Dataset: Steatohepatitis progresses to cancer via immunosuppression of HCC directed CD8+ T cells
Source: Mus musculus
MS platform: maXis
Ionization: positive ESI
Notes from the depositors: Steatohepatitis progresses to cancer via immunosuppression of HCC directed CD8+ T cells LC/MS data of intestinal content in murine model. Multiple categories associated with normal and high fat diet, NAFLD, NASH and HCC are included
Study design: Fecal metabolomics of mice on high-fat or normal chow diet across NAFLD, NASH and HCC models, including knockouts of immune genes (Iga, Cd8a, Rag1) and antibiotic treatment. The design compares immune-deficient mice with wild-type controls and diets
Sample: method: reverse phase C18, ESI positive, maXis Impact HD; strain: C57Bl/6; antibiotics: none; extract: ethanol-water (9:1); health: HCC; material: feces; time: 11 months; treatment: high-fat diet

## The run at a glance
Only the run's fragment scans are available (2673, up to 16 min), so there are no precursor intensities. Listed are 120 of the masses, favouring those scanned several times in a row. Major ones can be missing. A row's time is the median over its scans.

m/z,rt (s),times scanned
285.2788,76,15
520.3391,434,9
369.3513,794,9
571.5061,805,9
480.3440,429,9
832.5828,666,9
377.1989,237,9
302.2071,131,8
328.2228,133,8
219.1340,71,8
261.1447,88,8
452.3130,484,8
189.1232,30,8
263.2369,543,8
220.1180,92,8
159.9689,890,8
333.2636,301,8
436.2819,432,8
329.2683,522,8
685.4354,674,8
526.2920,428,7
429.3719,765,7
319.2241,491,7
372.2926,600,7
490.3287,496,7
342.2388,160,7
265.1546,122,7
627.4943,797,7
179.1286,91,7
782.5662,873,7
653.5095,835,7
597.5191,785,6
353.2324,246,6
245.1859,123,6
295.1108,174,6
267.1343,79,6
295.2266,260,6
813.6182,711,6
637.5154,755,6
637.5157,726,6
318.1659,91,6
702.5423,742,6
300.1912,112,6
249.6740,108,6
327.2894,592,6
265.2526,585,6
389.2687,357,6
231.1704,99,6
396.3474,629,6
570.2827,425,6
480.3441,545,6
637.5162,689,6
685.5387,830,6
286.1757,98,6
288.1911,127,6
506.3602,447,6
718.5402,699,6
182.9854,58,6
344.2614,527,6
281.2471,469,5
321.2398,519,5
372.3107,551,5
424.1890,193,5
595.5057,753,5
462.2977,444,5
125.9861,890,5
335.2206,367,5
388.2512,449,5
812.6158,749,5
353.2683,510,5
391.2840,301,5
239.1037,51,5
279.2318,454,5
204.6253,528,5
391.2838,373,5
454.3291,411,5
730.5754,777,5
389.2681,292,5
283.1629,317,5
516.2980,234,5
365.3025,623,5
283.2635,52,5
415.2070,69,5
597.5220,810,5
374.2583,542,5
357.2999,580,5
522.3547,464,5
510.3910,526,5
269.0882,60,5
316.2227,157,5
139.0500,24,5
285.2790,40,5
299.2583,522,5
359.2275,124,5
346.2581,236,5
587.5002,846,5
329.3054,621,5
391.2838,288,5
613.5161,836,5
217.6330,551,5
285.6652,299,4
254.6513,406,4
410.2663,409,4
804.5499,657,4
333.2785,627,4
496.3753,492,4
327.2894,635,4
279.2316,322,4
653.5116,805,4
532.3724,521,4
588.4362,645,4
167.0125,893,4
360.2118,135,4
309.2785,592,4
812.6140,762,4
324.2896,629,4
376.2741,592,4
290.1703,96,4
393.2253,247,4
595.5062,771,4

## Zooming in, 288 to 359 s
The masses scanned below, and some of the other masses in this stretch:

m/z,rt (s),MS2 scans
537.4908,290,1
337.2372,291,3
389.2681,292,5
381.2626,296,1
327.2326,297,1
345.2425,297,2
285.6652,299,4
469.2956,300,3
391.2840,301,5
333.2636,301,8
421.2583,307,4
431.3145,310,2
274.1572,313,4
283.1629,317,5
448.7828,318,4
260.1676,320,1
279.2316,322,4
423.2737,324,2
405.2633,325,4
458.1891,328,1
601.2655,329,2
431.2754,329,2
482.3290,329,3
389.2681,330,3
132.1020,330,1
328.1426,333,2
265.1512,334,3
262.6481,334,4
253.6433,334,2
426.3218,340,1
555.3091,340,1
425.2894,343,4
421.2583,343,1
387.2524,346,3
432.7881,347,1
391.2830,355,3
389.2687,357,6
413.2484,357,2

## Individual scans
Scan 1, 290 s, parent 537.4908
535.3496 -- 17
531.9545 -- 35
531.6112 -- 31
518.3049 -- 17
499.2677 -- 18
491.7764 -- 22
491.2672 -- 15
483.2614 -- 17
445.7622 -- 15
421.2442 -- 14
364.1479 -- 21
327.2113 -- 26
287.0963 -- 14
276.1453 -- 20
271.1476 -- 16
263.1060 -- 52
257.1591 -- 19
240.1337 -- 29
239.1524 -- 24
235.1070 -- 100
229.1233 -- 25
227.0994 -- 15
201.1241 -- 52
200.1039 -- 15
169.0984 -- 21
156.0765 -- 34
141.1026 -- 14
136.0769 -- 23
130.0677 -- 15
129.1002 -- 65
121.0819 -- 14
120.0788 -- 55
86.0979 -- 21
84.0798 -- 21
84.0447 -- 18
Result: Fragments with one fitting formula: 156.0765 C6H10N3O2+, 141.1026 C7H13N2O+, 84.0447 C4H6NO+. Possible markers: 84.0447 (glutamate or glutamine fragment). No confident formula. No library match.

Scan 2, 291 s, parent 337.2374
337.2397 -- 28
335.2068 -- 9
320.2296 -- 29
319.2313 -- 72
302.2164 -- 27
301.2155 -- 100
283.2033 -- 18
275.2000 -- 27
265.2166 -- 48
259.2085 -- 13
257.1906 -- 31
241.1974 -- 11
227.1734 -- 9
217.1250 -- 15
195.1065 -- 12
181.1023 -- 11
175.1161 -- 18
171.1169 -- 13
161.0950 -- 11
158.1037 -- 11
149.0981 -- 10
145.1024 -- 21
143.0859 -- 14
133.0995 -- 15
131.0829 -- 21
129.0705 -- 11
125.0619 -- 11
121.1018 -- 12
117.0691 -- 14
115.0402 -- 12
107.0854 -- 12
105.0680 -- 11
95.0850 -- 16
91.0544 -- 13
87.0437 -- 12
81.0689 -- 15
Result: The ion is C20H33O4+. Confidence 1.00.
Assigned peaks: 337.2397 precursor; 301.2155 C20H29O2+; 275.2000 C18H27O2+; 265.2166 C17H29O2+; 257.1906 C18H25O+; 171.1169 C13H15+; 161.0950 C11H13O+; 143.0859 C11H11+; 129.0705 C10H9+; 121.1018 C9H13+; 117.0691 C9H9+; 107.0854 C8H11+; 95.0850 C7H11+; 91.0544 C7H7+; 87.0437 C4H7O2+; 81.0689 C6H9+

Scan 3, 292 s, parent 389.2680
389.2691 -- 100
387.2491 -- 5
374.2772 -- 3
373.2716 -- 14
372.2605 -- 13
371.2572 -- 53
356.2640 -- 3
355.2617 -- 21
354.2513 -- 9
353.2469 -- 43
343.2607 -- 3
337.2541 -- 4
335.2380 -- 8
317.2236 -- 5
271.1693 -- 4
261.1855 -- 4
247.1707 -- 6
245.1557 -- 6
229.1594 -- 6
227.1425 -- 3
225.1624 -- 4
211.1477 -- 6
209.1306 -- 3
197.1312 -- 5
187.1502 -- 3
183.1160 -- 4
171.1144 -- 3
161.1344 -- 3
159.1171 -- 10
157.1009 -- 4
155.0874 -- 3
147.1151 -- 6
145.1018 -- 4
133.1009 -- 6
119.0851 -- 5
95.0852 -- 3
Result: The ion is C24H37O4+. Confidence 1.00. Class: Steroids and steroid derivatives.
Assigned peaks: 389.2691 precursor; 371.2572 C24H35O3+; 353.2469 C24H33O2+; 335.2380 C24H31O+; 271.1693 C18H23O2+; 261.1855 C17H25O2+; 227.1425 C16H19O+; 211.1477 C16H19+; 183.1160 C14H15+; 159.1171 C12H15+; 157.1009 C12H13+; 145.1018 C11H13+; 133.1009 C10H13+; 119.0851 C9H11+; 95.0852 C7H11+

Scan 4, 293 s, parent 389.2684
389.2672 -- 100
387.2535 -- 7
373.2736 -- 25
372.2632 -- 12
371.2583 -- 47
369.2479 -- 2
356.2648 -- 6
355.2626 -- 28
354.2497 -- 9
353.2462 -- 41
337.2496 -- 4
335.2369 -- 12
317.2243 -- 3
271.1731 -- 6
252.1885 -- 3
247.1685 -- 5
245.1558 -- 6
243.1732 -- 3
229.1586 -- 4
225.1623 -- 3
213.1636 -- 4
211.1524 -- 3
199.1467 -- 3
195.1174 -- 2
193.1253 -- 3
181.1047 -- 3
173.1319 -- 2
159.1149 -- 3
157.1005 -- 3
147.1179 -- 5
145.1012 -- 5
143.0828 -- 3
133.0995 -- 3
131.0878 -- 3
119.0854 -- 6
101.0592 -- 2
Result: The ion is C24H37O4+. Confidence 1.00. Class: Steroids and steroid derivatives.
Assigned peaks: 389.2672 precursor; 371.2583 C24H35O3+; 353.2462 C24H33O2+; 335.2369 C24H31O+; 247.1685 C16H23O2+; 243.1732 C17H23O+; 229.1586 C16H21O+; 213.1636 C16H21+; 195.1174 C15H15+; 173.1319 C13H17+; 157.1005 C12H13+; 145.1012 C11H13+; 119.0854 C9H11+; 101.0592 C5H9O2+

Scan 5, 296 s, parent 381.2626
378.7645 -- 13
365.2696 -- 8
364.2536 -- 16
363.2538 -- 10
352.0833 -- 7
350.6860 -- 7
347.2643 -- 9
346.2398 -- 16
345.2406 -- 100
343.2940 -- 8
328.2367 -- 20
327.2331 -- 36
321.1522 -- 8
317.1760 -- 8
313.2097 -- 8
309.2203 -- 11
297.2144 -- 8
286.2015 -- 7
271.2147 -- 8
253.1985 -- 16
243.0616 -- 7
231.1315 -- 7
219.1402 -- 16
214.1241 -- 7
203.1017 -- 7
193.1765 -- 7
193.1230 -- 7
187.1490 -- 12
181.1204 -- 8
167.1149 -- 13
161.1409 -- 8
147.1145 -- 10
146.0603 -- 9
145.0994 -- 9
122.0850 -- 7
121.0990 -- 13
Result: C22H37O5+; most likely C22H36O5 as [M+H]+. No structure assigned.

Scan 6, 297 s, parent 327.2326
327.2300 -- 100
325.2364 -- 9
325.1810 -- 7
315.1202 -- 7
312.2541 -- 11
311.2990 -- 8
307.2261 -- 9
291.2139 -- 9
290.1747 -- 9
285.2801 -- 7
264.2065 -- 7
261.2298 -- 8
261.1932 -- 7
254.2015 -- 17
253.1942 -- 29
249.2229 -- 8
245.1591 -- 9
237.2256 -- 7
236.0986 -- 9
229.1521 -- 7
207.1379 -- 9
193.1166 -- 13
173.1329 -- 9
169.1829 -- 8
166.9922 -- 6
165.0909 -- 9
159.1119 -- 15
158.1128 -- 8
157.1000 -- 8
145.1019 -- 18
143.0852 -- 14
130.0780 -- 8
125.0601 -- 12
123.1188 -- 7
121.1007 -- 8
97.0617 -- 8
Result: Tentative composition C22H31O2+. This ion alone may not settle the call.

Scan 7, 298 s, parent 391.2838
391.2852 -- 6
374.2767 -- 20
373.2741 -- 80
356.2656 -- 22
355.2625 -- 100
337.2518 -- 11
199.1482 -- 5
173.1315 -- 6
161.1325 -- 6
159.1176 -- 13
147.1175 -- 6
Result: The ion is C24H39O4+. Confidence 1.00. Class: Steroids and steroid derivatives.
Assigned peaks: 391.2852 precursor; 373.2741 C24H37O3+; 355.2625 C24H35O2+; 337.2518 C24H33O+; 199.1482 C15H19+; 173.1315 C13H17+; 161.1325 C12H17+; 159.1176 C12H15+; 147.1175 C11H15+

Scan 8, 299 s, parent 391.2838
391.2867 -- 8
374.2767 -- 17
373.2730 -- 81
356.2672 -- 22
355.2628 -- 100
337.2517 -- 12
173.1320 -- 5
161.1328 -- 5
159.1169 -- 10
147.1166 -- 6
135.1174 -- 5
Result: The ion is C24H39O4+. Confidence 1.00. Class: Steroids and steroid derivatives.
Assigned peaks: 391.2867 precursor; 373.2730 C24H37O3+; 355.2628 C24H35O2+; 337.2517 C24H33O+; 173.1320 C13H17+; 161.1328 C12H17+; 159.1169 C12H15+; 147.1166 C11H15+; 135.1174 C10H15+

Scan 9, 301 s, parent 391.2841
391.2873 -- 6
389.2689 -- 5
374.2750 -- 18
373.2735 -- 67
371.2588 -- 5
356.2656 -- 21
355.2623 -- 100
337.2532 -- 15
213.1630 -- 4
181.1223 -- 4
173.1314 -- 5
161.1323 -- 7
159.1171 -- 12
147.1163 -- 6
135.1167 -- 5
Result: The ion is C24H39O4+. Confidence 1.00. Class: Steroids and steroid derivatives.
Assigned peaks: 391.2873 precursor; 373.2735 C24H37O3+; 355.2623 C24H35O2+; 337.2532 C24H33O+; 213.1630 C16H21+; 181.1223 C11H17O2+; 173.1314 C13H17+; 161.1323 C12H17+; 159.1171 C12H15+; 147.1163 C11H15+; 135.1167 C10H15+

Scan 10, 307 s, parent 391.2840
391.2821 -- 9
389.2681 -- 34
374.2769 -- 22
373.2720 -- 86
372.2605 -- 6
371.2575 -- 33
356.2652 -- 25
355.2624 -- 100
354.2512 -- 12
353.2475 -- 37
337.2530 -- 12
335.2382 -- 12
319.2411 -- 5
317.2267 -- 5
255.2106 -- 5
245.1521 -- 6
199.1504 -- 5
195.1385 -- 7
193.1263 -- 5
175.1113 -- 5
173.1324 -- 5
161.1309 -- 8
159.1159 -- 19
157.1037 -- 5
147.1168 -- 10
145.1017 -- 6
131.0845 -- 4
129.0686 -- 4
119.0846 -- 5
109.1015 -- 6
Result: The ion is C24H39O4+. Confidence 1.00. Class: Steroids and steroid derivatives.
Assigned peaks: 391.2821 precursor; 373.2720 C24H37O3+; 355.2624 C24H35O2+; 337.2530 C24H33O+; 319.2411 C24H31+; 255.2106 C19H27+; 195.1385 C12H19O2+; 175.1113 C12H15O+; 173.1324 C13H17+; 159.1159 C12H15+; 147.1168 C11H15+; 145.1017 C11H13+; 131.0845 C10H11+; 119.0846 C9H11+; 109.1015 C8H13+

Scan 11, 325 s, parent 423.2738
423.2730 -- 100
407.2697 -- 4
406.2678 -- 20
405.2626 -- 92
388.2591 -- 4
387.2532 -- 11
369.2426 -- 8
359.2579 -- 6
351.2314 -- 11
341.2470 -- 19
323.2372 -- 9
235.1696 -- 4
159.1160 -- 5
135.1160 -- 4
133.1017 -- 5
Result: The ion is C24H39O6+. Confidence 0.98.
Assigned peaks: 423.2730 precursor; 405.2626 C24H37O5+; 387.2532 C24H35O4+; 369.2426 C24H33O3+; 359.2579 C23H35O3+; 351.2314 C24H31O2+; 341.2470 C23H33O2+; 323.2372 C23H31O+; 235.1696 C15H23O2+; 159.1160 C12H15+; 135.1160 C10H15+; 133.1017 C10H13+

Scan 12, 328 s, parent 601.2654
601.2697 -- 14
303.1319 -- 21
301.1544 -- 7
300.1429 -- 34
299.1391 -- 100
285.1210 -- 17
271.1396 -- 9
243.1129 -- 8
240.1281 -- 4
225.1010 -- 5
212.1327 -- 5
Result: C33H37N4O7+; most likely C33H36N4O7 as [M+H]+. No structure assigned. Confidence 0.90. Class: Tetrapyrroles and derivatives.
Assigned peaks: 601.2697 precursor; 303.1319 C13H21NO7+•; 301.1544 C17H21N2O3+; 299.1391 C17H19N2O3+; 285.1210 C13H19NO6+•; 271.1396 C11H19N4O4+; 243.1129 C14H15N2O2+; 225.1010 C14H13N2O+

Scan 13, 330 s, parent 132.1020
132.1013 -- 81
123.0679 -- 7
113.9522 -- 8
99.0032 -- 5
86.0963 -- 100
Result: C6H14NO2+; most likely C6H13NO2 as [M+H]+. No structure assigned. Confidence 0.94. Class: Carboxylic acids and derivatives.
Assigned peaks: 132.1013 precursor; 86.0963 C5H12N+

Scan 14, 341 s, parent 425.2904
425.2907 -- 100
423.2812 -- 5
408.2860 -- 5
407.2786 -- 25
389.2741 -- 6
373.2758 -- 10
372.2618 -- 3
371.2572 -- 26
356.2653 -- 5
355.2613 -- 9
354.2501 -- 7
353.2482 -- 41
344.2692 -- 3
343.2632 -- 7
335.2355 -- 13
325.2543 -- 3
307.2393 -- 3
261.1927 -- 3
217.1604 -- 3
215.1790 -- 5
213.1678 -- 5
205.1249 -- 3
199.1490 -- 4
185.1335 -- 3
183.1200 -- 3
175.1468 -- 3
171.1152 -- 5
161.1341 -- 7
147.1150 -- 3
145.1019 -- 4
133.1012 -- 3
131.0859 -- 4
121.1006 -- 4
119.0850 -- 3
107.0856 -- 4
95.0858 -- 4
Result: C24H41O6+; most likely C24H40O6 as [M+H]+. No structure assigned. Confidence 0.93. Class: Steroids and steroid derivatives.
Ranked candidates for C24H40O6 [M+H]+: CC(CCC(=O)O)C1CCC2C3C(O)C(O)C4CC(O)CCC4(C)C3CC(O)C12C, p=0.03; 2b-Hydroxycholate, CC(CCC(=O)O)C1CCC2C3C(O)CC4CC(O)C(O)CC4(C)C3CC(O)C12C, p=0.03; CC(CCC(=O)OO)C1CCC2C3C(O)CC4CC(O)CCC4(C)C3CC(O)C12C, p=0.03; CC(CCC(=O)O)C1CCC2C3C(O)CC4(O)CC(O)CCC4(C)C3CC(O)C12C, p=0.03; none of these, p=0.88
Assigned peaks: 425.2907 precursor; 408.2860 C24H40O5+•; 407.2786 C24H39O5+; 371.2572 C24H35O3+; 353.2482 C24H33O2+; 343.2632 C23H35O2+; 335.2355 C24H31O+; 215.1790 C16H23+; 145.1019 C11H13+; 133.1012 C10H13+; 131.0859 C10H11+; 121.1006 C9H13+; 119.0850 C9H11+; 107.0856 C8H11+; 95.0858 C7H11+

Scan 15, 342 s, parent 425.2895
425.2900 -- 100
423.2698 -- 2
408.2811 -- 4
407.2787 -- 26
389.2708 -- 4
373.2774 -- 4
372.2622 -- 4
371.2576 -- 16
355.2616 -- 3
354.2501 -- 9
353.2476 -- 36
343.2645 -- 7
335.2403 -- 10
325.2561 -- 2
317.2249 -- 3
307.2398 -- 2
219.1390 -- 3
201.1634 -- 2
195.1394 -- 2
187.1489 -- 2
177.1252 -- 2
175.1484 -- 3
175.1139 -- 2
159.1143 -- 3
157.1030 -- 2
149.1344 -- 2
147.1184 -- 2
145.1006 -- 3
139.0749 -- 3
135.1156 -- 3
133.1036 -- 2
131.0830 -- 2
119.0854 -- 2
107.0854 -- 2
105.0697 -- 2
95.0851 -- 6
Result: C24H41O6+; most likely C24H40O6 as [M+H]+. No structure assigned. Confidence 0.93. Class: Steroids and steroid derivatives.
Ranked candidates for C24H40O6 [M+H]+: CC(CCC(=O)O)C1CCC2C3C(O)C(O)C4CC(O)CCC4(C)C3CC(O)C12C, p=0.03; 2b-Hydroxycholate, CC(CCC(=O)O)C1CCC2C3C(O)CC4CC(O)C(O)CC4(C)C3CC(O)C12C, p=0.03; CC(CCC(=O)OO)C1CCC2C3C(O)CC4CC(O)CCC4(C)C3CC(O)C12C, p=0.03; CC(CCC(=O)O)C1CCC2C3C(O)CC4(O)CC(O)CCC4(C)C3CC(O)C12C, p=0.03; none of these, p=0.88
Assigned peaks: 425.2900 precursor; 407.2787 C24H39O5+; 371.2576 C24H35O3+; 353.2476 C24H33O2+; 201.1634 C15H21+; 175.1484 C13H19+; 145.1006 C11H13+; 139.0749 C8H11O2+; 119.0854 C9H11+; 107.0854 C8H11+; 105.0697 C8H9+; 95.0851 C7H11+

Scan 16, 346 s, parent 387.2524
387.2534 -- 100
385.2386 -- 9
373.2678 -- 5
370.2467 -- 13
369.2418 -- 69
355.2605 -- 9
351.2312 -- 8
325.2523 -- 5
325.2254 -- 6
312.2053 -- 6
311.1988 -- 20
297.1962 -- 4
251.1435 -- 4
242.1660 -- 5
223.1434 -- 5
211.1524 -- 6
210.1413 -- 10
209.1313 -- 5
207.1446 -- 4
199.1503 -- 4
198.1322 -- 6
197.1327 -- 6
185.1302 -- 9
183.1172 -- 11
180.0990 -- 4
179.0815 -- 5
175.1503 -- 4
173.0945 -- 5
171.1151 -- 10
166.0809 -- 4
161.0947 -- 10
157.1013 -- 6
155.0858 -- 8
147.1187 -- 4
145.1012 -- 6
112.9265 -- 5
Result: The ion is C24H35O4+. Confidence 1.00.
Assigned peaks: 387.2534 precursor; 369.2418 C24H33O3+; 351.2312 C24H31O2+; 325.2523 C23H33O+; 209.1313 C16H17+; 197.1327 C15H17+; 183.1172 C14H15+; 157.1013 C12H13+; 155.0858 C12H11+; 145.1012 C11H13+

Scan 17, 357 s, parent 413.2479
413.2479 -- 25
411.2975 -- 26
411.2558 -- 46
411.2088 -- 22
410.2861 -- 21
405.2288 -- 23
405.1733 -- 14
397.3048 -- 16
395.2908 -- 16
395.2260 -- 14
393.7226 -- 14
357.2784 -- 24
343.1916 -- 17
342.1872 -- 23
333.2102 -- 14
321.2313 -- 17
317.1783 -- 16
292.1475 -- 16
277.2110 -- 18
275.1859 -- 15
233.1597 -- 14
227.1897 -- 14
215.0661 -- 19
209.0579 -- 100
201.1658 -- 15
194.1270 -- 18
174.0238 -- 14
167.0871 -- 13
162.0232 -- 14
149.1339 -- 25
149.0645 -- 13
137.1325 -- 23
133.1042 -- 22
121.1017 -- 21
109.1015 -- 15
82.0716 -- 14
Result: Fragments with one fitting formula: 137.1325 C10H17+, 121.1017 C9H13+, 109.1015 C8H13+. No confident formula. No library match.

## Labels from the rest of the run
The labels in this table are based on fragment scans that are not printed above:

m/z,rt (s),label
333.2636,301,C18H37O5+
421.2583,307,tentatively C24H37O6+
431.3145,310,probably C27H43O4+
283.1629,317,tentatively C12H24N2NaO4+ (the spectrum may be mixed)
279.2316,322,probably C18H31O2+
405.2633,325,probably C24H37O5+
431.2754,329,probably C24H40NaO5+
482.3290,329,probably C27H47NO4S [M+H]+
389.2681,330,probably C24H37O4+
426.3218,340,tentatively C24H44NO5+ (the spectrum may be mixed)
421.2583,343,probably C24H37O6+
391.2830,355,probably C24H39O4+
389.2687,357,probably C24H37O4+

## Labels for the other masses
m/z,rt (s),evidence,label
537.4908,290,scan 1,unassigned
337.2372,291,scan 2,C20H33O4+
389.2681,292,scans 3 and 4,C24H37O4+
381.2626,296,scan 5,probably C22H36O5 [M+H]+
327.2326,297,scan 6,tentatively C22H31O2+
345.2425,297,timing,probably [M+H-2H2O]+ of the molecule that gives 381.2626 (C22H36O5)
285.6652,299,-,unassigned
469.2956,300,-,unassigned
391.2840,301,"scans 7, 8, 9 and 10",C24H39O4+
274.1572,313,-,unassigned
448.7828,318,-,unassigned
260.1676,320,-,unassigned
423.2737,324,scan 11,C24H39O6+
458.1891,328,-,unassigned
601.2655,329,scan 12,probably C33H36N4O7 [M+H]+
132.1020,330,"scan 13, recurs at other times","probably C6H13NO2 [M+H]+ (perhaps background, or a peak's tail)"
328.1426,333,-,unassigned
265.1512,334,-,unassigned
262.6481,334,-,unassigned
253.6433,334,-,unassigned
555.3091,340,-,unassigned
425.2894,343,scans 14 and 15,probably C24H40O6 [M+H]+
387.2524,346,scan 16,C24H35O4+
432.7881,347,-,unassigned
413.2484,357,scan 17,unassigned

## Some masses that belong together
- At 296 s, 2 masses probably come from one molecule, C22H36O5: 381.2626 [M+H]+ and 345.2425 [M+H-2H2O]+.